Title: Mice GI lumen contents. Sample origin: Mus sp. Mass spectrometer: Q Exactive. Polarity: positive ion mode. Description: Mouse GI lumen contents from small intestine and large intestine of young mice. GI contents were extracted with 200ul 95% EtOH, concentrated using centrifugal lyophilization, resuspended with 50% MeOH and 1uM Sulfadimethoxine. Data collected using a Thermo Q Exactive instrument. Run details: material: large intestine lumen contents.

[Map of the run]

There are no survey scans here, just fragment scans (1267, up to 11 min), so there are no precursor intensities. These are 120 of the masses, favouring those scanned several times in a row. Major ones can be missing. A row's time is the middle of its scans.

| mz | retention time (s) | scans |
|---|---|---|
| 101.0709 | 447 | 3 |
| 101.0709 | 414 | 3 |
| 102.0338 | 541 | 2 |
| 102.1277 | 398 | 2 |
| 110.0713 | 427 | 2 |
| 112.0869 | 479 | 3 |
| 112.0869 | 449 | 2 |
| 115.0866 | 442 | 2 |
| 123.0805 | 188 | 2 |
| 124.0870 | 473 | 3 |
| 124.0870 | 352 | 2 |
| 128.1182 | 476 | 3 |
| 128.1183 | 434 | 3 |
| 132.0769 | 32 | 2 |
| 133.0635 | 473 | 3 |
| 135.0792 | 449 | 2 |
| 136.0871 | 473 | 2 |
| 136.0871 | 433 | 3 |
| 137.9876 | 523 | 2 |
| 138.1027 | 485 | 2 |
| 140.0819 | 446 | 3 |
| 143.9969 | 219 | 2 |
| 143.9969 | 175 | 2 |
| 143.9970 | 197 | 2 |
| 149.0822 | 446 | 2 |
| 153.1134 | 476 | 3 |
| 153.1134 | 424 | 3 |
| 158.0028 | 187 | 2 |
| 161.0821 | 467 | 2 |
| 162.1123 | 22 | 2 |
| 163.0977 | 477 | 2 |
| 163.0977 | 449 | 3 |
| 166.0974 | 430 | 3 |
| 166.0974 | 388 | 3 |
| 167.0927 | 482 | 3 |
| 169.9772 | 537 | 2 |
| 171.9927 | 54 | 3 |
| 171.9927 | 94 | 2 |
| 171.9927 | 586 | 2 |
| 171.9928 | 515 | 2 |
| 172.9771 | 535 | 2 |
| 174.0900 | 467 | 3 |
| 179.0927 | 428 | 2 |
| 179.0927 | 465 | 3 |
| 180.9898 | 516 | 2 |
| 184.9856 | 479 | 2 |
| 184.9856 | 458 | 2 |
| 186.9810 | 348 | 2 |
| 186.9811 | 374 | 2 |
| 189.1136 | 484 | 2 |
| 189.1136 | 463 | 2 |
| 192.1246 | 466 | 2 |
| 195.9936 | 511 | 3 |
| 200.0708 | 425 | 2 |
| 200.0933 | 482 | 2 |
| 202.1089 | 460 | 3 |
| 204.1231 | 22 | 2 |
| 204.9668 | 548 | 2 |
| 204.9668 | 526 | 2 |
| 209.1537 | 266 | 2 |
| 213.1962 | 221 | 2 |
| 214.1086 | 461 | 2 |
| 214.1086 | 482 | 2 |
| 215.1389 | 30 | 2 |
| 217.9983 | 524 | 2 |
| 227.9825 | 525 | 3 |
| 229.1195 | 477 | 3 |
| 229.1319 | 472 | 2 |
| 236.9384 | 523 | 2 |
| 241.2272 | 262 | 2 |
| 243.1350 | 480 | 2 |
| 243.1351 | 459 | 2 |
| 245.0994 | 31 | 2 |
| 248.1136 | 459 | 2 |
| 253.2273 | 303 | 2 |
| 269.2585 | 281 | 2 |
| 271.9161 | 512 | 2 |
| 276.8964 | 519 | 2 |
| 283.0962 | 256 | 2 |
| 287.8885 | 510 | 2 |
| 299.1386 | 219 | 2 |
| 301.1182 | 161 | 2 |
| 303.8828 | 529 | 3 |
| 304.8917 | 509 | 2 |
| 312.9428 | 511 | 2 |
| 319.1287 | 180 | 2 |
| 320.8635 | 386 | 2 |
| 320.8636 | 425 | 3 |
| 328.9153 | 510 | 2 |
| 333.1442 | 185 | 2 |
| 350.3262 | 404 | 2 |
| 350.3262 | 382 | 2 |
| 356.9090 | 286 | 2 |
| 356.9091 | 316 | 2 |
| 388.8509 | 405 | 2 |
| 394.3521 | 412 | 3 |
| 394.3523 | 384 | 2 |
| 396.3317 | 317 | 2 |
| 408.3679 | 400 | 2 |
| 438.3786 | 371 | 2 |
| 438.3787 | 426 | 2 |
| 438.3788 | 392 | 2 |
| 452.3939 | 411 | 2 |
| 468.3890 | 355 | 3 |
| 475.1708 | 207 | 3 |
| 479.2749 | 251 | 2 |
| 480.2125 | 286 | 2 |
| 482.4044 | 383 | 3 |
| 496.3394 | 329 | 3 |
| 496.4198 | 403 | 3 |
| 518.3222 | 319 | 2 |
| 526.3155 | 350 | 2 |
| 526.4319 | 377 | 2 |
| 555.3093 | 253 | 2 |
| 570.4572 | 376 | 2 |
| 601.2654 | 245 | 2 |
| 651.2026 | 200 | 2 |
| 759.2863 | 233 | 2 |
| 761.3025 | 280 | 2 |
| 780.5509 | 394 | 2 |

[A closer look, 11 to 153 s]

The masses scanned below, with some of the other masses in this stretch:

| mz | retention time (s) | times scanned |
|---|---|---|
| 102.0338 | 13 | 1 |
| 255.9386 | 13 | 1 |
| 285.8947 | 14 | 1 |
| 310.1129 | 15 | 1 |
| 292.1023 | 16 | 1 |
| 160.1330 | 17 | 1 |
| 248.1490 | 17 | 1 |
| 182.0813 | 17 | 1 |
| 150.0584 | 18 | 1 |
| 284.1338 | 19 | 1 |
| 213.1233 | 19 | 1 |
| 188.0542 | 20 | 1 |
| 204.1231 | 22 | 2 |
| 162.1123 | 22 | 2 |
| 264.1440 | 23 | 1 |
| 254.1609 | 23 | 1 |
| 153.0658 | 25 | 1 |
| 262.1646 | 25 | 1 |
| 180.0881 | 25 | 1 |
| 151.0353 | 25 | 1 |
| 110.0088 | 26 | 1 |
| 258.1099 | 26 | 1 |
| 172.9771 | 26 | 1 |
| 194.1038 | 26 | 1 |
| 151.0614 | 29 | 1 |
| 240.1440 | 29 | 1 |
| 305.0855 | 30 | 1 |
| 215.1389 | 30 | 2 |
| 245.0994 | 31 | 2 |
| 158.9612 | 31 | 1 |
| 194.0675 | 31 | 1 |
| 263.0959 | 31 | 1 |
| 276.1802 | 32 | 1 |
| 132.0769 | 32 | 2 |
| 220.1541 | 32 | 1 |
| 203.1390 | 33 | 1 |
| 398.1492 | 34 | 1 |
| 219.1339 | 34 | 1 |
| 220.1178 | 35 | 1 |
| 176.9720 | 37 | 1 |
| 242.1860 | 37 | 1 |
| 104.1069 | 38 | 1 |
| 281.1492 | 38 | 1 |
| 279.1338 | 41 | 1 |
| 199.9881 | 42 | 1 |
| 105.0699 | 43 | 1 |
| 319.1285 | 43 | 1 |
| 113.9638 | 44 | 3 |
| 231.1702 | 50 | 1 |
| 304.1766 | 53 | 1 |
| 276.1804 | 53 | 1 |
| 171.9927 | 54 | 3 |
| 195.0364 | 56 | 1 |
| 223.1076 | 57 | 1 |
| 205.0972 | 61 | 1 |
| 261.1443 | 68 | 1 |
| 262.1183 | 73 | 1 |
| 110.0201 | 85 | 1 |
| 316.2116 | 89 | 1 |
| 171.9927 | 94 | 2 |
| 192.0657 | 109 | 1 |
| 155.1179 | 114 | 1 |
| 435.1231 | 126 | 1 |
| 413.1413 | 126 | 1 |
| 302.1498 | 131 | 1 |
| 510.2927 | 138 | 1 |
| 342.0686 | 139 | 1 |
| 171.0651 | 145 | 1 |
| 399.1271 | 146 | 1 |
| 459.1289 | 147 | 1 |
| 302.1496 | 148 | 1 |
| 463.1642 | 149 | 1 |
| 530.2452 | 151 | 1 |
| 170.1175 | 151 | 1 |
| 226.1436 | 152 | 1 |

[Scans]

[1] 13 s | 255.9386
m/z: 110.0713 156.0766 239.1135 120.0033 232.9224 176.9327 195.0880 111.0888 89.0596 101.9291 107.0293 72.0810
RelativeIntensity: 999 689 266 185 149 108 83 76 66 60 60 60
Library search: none. No confident formula.

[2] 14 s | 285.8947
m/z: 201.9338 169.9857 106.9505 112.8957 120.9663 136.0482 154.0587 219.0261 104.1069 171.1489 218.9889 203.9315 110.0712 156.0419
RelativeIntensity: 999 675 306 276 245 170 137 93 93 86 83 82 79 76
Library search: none. No confident formula.

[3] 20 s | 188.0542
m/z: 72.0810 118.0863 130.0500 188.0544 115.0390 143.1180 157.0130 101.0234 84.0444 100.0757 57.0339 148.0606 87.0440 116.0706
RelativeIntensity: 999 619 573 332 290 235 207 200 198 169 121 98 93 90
The ion is C6H7N5NaO+. Another ion of the same compound would help confirm this. Some main peaks are unassigned, so the spectrum may be mixed.

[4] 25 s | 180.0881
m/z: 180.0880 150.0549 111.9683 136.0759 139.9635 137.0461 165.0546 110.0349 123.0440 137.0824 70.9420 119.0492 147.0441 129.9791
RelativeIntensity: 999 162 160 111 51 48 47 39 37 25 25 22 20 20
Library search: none. No confident formula. Mass differences fit HNCO to 137.0824. Fragments with one fitting formula: 137.0824 C6H9N4+, 137.0461 C5H5N4O+, 136.0759 C8H10NO+, 123.0440 C7H7O2+, 110.0349 C4H4N3O+. Commonly read as 136.0759 (tyrosine immonium), though other structures fit.

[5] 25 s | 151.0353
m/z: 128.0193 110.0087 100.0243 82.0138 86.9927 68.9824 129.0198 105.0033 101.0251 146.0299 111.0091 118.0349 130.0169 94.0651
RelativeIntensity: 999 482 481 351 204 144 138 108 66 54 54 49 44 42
Probably not a sample metabolite as such: magnesium adduct ion, MgC5H7N2O2+.

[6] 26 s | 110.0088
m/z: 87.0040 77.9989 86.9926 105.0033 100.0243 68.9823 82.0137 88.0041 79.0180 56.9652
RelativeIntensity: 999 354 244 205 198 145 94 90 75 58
Probably not a sample metabolite as such: magnesium adduct ion, MgC3H4NO2+.

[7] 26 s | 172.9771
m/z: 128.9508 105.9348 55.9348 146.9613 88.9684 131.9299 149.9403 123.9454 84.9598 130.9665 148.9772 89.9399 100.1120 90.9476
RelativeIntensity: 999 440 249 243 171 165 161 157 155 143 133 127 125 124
Reads as inorganic or metal-containing ion.

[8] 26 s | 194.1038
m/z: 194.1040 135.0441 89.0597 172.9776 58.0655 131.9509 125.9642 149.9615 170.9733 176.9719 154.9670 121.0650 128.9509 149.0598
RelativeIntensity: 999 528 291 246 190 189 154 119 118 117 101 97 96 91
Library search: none. No confident formula. Fragments with one fitting formula: 121.0650 C8H9O+, 89.0597 C4H9O2+, 58.0655 C3H8N+. Commonly read as 89.0597 (polyethylene glycol unit), though other structures fit.

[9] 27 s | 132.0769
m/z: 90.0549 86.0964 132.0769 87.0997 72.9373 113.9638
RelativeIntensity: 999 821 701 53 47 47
[M+H]+ of C4H9N3O2, probably Creatine, CN(CC(=O)O)C(=N)N.
Peaks: 90.0549 C3H8NO2+; 132.0769 C4H10N3O2+ precursor
Possible structures for C4H9N3O2 [M+H]+ (probability): Creatine, CN(CC(=O)O)C(=N)N 0.88; something else 0.12

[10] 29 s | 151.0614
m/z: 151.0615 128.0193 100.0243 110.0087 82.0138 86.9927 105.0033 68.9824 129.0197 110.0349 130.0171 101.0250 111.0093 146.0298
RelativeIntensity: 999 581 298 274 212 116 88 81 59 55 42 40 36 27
Tentative composition C5H12NO2S+. What was isolated is the M+1 isotope of that ion.

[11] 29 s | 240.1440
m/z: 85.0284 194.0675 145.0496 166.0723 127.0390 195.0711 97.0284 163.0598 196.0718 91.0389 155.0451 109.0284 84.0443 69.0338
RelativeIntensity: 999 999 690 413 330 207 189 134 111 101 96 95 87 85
Tentative composition C9H22NO6+.
Peaks: 69.0338 C4H5O+; 85.0284 C4H5O2+; 91.0389 C3H7O3+; 97.0284 C5H5O2+; 109.0284 C6H5O2+; 127.0390 C6H7O3+; 145.0496 C6H9O4+; 163.0598 C6H11O5+
Possible structures for C9H18O6 [M+NH4]+ (probability): 2-(hydroxymethyl)-6-propan-2-yloxyoxane-3,4,5-triol, CC(C)OC1OC(CO)C(O)C(O)C1O 0.45; 2-(hydroxymethyl)-6-propoxyoxane-3,4,5-triol, CCCOC1OC(CO)C(O)C(O)C1O 0.13; 6-(hydroxymethyl)-3-propan-2-yloxyoxane-2,4,5-triol, CC(C)OC1C(O)OC(CO)C(O)C1O 0.03; something else 0.39

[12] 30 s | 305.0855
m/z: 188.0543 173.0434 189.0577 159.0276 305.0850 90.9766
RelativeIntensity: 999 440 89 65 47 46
C11H14N4NaO5+; most likely C11H14N4O5 as [M+Na]+. No structure assigned. A better scan would help confirm this.
Peaks: 159.0276 C5H4N4NaO+; 173.0434 C6H6N4NaO+; 188.0543 C5H8N4O4+•; 305.0850 C11H14N4NaO5+ precursor
Possible structures for C11H14N4O5 [M+Na]+ (probability): 1-Methylinosine, Cn1cnc2c(ncn2C2OC(CO)C(O)C2O)c1=O 0.09; 6-O-methylinosine, COc1ncnc2c1ncn2C1OC(CO)C(O)C1O 0.04; something else 0.87

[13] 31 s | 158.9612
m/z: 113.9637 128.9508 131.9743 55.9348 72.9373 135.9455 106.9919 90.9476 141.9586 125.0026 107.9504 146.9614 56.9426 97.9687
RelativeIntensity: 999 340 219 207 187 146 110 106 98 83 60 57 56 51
Reads as inorganic or metal-containing ion.

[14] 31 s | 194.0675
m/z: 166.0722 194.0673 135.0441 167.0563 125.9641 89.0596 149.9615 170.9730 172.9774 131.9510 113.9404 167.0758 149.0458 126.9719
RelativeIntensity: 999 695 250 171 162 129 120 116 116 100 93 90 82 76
Tentative composition C7H8N5O2+. This spectrum alone may not be enough to confirm it.
Peaks: 149.0458 C6H5N4O+; 166.0722 C6H8N5O+; 167.0563 C6H7N4O2+; 194.0673 C7H8N5O2+ precursor
Possible structures for C7H7N5O2 [M+H]+ (probability): Cn1c(NC=O)nc2nc[nH]c2c1=O (in silico) 0.07; N-(9-methyl-6-oxo-1H-purin-2-yl)formamide, Cn1cnc2c(=O)[nH]c(NC=O)nc21 0.03; CN(C=O)c1nc2nc[nH]c2c(=O)[nH]1 (in silico) 0.03; something else 0.87

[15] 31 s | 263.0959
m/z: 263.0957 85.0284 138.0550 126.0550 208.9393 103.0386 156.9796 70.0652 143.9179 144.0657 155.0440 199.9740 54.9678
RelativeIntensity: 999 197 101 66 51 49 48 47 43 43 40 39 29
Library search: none. No confident formula. Fragments with one fitting formula: 103.0386 C4H7O3+, 85.0284 C4H5O2+, 70.0652 C4H8N+. Commonly read as 70.0652 (proline immonium), though other structures fit.

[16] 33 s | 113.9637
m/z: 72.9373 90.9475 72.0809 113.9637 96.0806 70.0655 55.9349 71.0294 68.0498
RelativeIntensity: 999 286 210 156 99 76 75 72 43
Probably not a sample metabolite as such: iron adduct ion, FeC2H4NO+.

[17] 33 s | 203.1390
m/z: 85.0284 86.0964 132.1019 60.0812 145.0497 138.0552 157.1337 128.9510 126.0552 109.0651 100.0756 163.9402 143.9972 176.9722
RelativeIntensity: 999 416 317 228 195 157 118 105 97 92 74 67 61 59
Tentatively Ala-Leu, CC(C)CC(NC(=O)C(C)N)C(=O)O or a related isomer (C9H18N2O3, [M+H]+). A better scan would help confirm this.
Peaks: 60.0812 C3H10N+; 85.0284 C4H5O2+; 86.0964 C5H12N+; 100.0756 C5H10NO+; 109.0651 C7H9O+; 126.0552 C6H8NO2+; 132.1019 C6H14NO2+; 157.1337 C8H17N2O+

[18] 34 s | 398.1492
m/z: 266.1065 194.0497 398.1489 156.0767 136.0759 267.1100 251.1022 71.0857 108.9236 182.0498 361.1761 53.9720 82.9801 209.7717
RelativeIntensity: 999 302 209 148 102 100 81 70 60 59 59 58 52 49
C16H24N5O5S+; most likely C16H23N5O5S as [M+H]+. No structure assigned.
Peaks: 71.0857 C5H11+; 82.9801 H3O3S+; 136.0759 C8H10NO+; 156.0767 C6H10N3O2+; 182.0498 C6H8N5S+; 194.0497 C7H8N5S+; 251.1022 C12H15N2O4+; 266.1065 C11H16N5OS+; 398.1489 C16H24N5O5S+ precursor
Possible structures for C16H23N5O5S [M+H]+ (probability): 2-Methylthioribosyl-trans-zeatin, CSc1nc(NCC=C(C)CO)c2ncn(C3OC(CO)C(O)C3O)c2n1 0.36; something else 0.64

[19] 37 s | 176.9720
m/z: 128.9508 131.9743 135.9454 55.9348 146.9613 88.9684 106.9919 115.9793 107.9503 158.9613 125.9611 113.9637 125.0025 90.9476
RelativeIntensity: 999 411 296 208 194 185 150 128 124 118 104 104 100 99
Reads as inorganic or metal-containing ion.

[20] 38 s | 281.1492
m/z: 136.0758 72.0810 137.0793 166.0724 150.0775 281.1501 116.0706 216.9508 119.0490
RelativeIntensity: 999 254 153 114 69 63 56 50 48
Tentatively Tyrosyl-Valine, CC(C)C(NC(=O)C(N)Cc1ccc(O)cc1)C(=O)O or a related isomer (C14H20N2O4, [M+H]+). A better scan would help confirm this.
Peaks: 72.0810 C4H10N+; 116.0706 C5H10NO2+; 119.0490 C8H7O+; 136.0758 C8H10NO+; 281.1501 C14H21N2O4+ precursor
Possible structures for C14H20N2O4 [M+H]+ (probability): Tyrosyl-Valine, CC(C)C(NC(=O)C(N)Cc1ccc(O)cc1)C(=O)O 0.16; something else 0.84

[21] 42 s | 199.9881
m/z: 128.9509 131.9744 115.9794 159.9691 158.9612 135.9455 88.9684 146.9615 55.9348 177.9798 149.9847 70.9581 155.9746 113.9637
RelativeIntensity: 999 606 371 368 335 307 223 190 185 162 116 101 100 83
Reads as inorganic or metal-containing ion.

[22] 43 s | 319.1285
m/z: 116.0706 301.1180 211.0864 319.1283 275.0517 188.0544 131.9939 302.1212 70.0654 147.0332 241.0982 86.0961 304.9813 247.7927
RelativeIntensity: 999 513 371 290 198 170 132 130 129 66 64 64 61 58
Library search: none. Candidate ion formulas, none certain: C16H19N2O5+, score 0.90. Top candidate: [M+H]+ of C16H18N2O5. Under C16H19N2O5+: fragments: 301.1180 C16H17N2O4+, 211.0864 C13H11N2O+, 188.0544 C7H10NO5+, 116.0706 C5H10NO2+, 86.0961 C5H12N+, 70.0654 C4H8N+. Mass differences fit H2O to 301.1180.

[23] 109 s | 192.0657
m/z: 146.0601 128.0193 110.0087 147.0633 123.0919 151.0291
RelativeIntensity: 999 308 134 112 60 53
Tentatively 5-hydroxyindole-3-acetic acid, O=C(O)Cc1c[nH]c2ccc(O)cc12 (C10H9NO3, [M+H]+). Likely class: Indoles and derivatives.
Peaks: 146.0601 C9H8NO+
Possible structures for C10H9NO3 [M+H]+ (probability): 5-hydroxyindole-3-acetic acid, O=C(O)Cc1c[nH]c2ccc(O)cc12 0.54; (2-oxo-2,3-dihydro-1H-indol-3-yl)acetic acid, O=C(O)CC1C(O)=Nc2ccccc21 0.07; something else 0.39

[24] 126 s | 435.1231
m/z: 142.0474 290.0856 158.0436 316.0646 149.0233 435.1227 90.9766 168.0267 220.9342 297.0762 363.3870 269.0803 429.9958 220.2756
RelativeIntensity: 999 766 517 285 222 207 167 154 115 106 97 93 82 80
[M+Na]+ of C15H20N6O8, probably N6-Threonylcarbamoyladenosine, CC(O)C(NC(=O)Nc1ncnc2c1ncn2C1OC(CO)C(O)C1O)C(=O)O.
Peaks: 142.0474 C4H9NNaO3+; 149.0233 C8H5O3+; 158.0436 C5H5N5Na+; 168.0267 C5H7NNaO4+; 316.0646 C11H11N5NaO5+; 435.1227 C15H20N6NaO8+ precursor
Possible structures for C15H20N6O8 [M+Na]+ (probability): N6-Threonylcarbamoyladenosine, CC(O)C(NC(=O)Nc1ncnc2c1ncn2C1OC(CO)C(O)C1O)C(=O)O 0.74; something else 0.26

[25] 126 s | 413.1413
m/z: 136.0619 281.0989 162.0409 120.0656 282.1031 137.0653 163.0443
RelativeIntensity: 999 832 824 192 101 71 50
Appears at about the same time as scan 24, and together they fit one molecule, C15H20N6O8, as [M+Na]+ there and [M+H]+ here. N6-Threonylcarbamoyladenosine, C15H20N6O8, [M+H]+, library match (level 2). SMILES CC(O)C(NC(=O)Nc1ncnc2c1ncn2C1OC(CO)C(O)C1O)C(=O)O Isomers are not excluded.
Peaks: 120.0656 C4H10NO3+ from *NC(C(=O)O)C(C)O; 136.0619 C5H6N5+ protonated adenine; 162.0409 C6H4N5O+; 281.0989 C10H13N6O4+ from *n1cnc2c(NC(=O)NC(C(=O)O)C(C)O)ncnc21

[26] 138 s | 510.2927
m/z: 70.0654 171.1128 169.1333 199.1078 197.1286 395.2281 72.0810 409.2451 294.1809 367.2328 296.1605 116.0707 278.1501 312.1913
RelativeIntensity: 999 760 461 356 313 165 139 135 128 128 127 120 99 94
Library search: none. No confident formula. Fragments with one fitting formula: 171.1128 C8H15N2O2+, 169.1333 C9H17N2O+, 116.0707 C5H10NO2+, 72.0810 C4H10N+, 70.0654 C4H8N+. Commonly read as 70.0654 (proline immonium), though other structures fit.

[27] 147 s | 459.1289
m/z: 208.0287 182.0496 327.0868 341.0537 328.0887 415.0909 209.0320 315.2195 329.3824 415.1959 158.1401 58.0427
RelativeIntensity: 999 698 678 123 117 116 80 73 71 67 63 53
[M+H]+ of C16H22N6O8S, probably CSc1nc(NC(=O)NC(C(=O)O)C(C)O)c2ncn(C3OC(CO)C(O)C3O)c2n1. Likely class: Purine nucleosides.
Peaks: 158.1401 C6H16N5+; 182.0496 C6H8N5S+; 208.0287 C7H6N5OS+; 327.0868 C11H15N6O4S+ from *n1cnc2c(NC(=O)NC(C(=O)O)C(C)O)nc(SC)nc21; 415.0909 C15H19N4O8S+
Possible structures for C16H22N6O8S [M+H]+ (probability): CSc1nc(NC(=O)NC(C(=O)O)C(C)O)c2ncn(C3OC(CO)C(O)C3O)c2n1 0.73; something else 0.27

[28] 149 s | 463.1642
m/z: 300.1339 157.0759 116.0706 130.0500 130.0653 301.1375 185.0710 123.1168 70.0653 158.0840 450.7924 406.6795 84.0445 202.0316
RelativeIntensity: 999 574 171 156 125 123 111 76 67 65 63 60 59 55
Tentative composition C21H27N4O6S+. Another ion of the same compound would help confirm this.
Peaks: 70.0653 C4H8N+; 84.0445 C4H6NO+; 116.0706 C5H10NO2+; 123.1168 C9H15+; 130.0500 C5H8NO3+; 130.0653 C9H8N+; 157.0759 C10H9N2+; 202.0316 C11H8NOS+; 300.1339 C16H18N3O3+

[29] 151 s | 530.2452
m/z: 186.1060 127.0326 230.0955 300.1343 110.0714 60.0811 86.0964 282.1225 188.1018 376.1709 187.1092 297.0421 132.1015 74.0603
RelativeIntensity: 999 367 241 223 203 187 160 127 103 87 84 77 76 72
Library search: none. No confident formula. Fragments with one fitting formula: 132.1015 C6H14NO2+, 110.0714 C5H8N3+, 86.0964 C5H12N+, 74.0603 C3H8NO+, 60.0811 C3H10N+. Commonly read as 110.0714 (histidine immonium), 86.0964 (leucine or isoleucine immonium), though other structures fit.

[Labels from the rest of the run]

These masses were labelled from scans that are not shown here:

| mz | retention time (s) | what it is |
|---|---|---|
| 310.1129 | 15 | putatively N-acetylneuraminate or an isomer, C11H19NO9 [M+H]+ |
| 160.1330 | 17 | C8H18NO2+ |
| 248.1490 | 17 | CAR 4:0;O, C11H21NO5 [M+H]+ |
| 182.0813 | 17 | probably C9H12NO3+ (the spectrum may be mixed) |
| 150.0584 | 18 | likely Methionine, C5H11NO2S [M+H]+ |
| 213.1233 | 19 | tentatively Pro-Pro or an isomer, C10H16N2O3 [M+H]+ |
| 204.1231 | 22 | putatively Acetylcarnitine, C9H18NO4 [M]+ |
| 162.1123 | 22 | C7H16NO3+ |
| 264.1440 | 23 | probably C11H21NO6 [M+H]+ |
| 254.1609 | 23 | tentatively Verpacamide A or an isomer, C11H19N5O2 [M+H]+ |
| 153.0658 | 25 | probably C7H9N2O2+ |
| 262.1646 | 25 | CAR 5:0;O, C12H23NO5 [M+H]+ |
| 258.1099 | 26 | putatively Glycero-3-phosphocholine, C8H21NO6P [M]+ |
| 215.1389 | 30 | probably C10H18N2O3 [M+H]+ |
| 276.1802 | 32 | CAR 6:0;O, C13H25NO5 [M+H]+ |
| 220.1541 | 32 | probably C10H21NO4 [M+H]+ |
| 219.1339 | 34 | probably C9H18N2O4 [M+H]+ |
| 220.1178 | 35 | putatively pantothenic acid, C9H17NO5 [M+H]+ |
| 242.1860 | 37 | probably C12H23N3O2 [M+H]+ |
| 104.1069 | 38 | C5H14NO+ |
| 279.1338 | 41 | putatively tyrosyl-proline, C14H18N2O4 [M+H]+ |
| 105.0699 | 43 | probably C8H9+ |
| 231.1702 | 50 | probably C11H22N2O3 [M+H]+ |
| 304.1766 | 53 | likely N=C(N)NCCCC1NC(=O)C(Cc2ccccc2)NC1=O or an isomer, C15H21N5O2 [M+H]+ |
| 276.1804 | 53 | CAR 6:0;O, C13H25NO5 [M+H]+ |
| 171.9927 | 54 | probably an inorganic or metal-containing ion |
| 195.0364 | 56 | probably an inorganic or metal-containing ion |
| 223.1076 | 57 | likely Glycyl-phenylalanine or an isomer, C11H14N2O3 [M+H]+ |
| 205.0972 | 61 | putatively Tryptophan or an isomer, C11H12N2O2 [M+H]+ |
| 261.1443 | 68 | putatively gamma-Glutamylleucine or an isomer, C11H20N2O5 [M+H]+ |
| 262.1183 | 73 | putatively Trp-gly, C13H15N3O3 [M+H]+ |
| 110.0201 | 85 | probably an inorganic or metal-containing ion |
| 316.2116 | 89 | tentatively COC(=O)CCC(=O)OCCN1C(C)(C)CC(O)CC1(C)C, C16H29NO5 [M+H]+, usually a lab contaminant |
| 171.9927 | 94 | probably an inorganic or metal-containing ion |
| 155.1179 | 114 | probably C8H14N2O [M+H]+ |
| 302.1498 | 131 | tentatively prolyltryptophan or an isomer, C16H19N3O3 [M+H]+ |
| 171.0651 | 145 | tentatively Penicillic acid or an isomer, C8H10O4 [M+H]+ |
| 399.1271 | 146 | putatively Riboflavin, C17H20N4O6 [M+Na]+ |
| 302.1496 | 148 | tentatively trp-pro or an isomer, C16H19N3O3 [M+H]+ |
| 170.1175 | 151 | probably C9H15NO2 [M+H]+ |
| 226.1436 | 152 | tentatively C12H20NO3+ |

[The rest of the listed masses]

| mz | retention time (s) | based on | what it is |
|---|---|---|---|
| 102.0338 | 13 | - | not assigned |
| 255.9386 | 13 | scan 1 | not assigned |
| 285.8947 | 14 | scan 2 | not assigned |
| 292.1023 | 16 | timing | probably [M+H-H2O]+ of the molecule that gives 310.1129 (putatively N-acetylneuraminate or an isomer) |
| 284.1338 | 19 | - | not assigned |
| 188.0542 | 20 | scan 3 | probably C6H7N5NaO+ (the spectrum may be mixed) |
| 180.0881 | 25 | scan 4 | not assigned |
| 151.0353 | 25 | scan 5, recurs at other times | probably a magnesium adduct ion (perhaps background, or a peak's tail) |
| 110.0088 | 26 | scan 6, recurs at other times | probably a magnesium adduct ion (perhaps background, or a peak's tail) |
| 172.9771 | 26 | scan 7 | probably an inorganic or metal-containing ion |
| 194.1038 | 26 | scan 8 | not assigned |
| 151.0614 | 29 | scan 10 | perhaps an isotope peak of C5H12NO2S+ |
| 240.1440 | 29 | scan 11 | tentatively C9H22NO6+ |
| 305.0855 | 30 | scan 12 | probably C11H14N4O5 [M+Na]+ |
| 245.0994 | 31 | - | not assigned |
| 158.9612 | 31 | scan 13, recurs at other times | probably an inorganic or metal-containing ion (perhaps background, or a peak's tail) |
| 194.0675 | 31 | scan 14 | tentatively C7H8N5O2+ |
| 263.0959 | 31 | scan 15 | not assigned |
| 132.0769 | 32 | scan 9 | likely Creatine, C4H9N3O2 [M+H]+ |
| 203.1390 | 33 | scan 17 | tentatively Ala-Leu or an isomer, C9H18N2O3 [M+H]+ |
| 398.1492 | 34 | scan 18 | probably C16H23N5O5S [M+H]+ |
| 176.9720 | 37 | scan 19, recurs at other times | probably an inorganic or metal-containing ion (perhaps background, or a peak's tail) |
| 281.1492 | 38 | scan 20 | tentatively Tyrosyl-Valine or an isomer, C14H20N2O4 [M+H]+ |
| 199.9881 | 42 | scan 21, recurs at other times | probably an inorganic or metal-containing ion (perhaps background, or a peak's tail) |
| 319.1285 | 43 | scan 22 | not assigned |
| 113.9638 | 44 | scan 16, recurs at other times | probably an iron adduct ion (perhaps background, or a peak's tail) |
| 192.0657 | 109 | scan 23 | tentatively 5-hydroxyindole-3-acetic acid, C10H9NO3 [M+H]+ |
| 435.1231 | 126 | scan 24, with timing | probably [M+Na]+ of the molecule that gives 413.1413 (putatively N6-Threonylcarbamoyladenosine) |
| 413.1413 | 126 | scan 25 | putatively N6-Threonylcarbamoyladenosine, C15H20N6O8 [M+H]+ |
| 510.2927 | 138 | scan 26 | not assigned |
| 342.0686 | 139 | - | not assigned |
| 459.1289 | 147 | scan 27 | likely CSc1nc(NC(=O)NC(C(=O)O)C(C)O)c2ncn(C3OC(CO)C(O)C3O)c2n1, C16H22N6O8S [M+H]+ |
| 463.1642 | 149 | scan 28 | tentatively C21H27N4O6S+ |
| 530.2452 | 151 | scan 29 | not assigned |

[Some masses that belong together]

- At 15 s, 2 masses probably come from one molecule, putatively N-acetylneuraminate or an isomer (C11H19NO9): 310.1129 [M+H]+ and 292.1023 [M+H-H2O]+.
- At 126 s, 2 masses probably come from one molecule, putatively N6-Threonylcarbamoyladenosine (C15H20N6O8): 413.1413 [M+H]+ and 435.1231 [M+Na]+.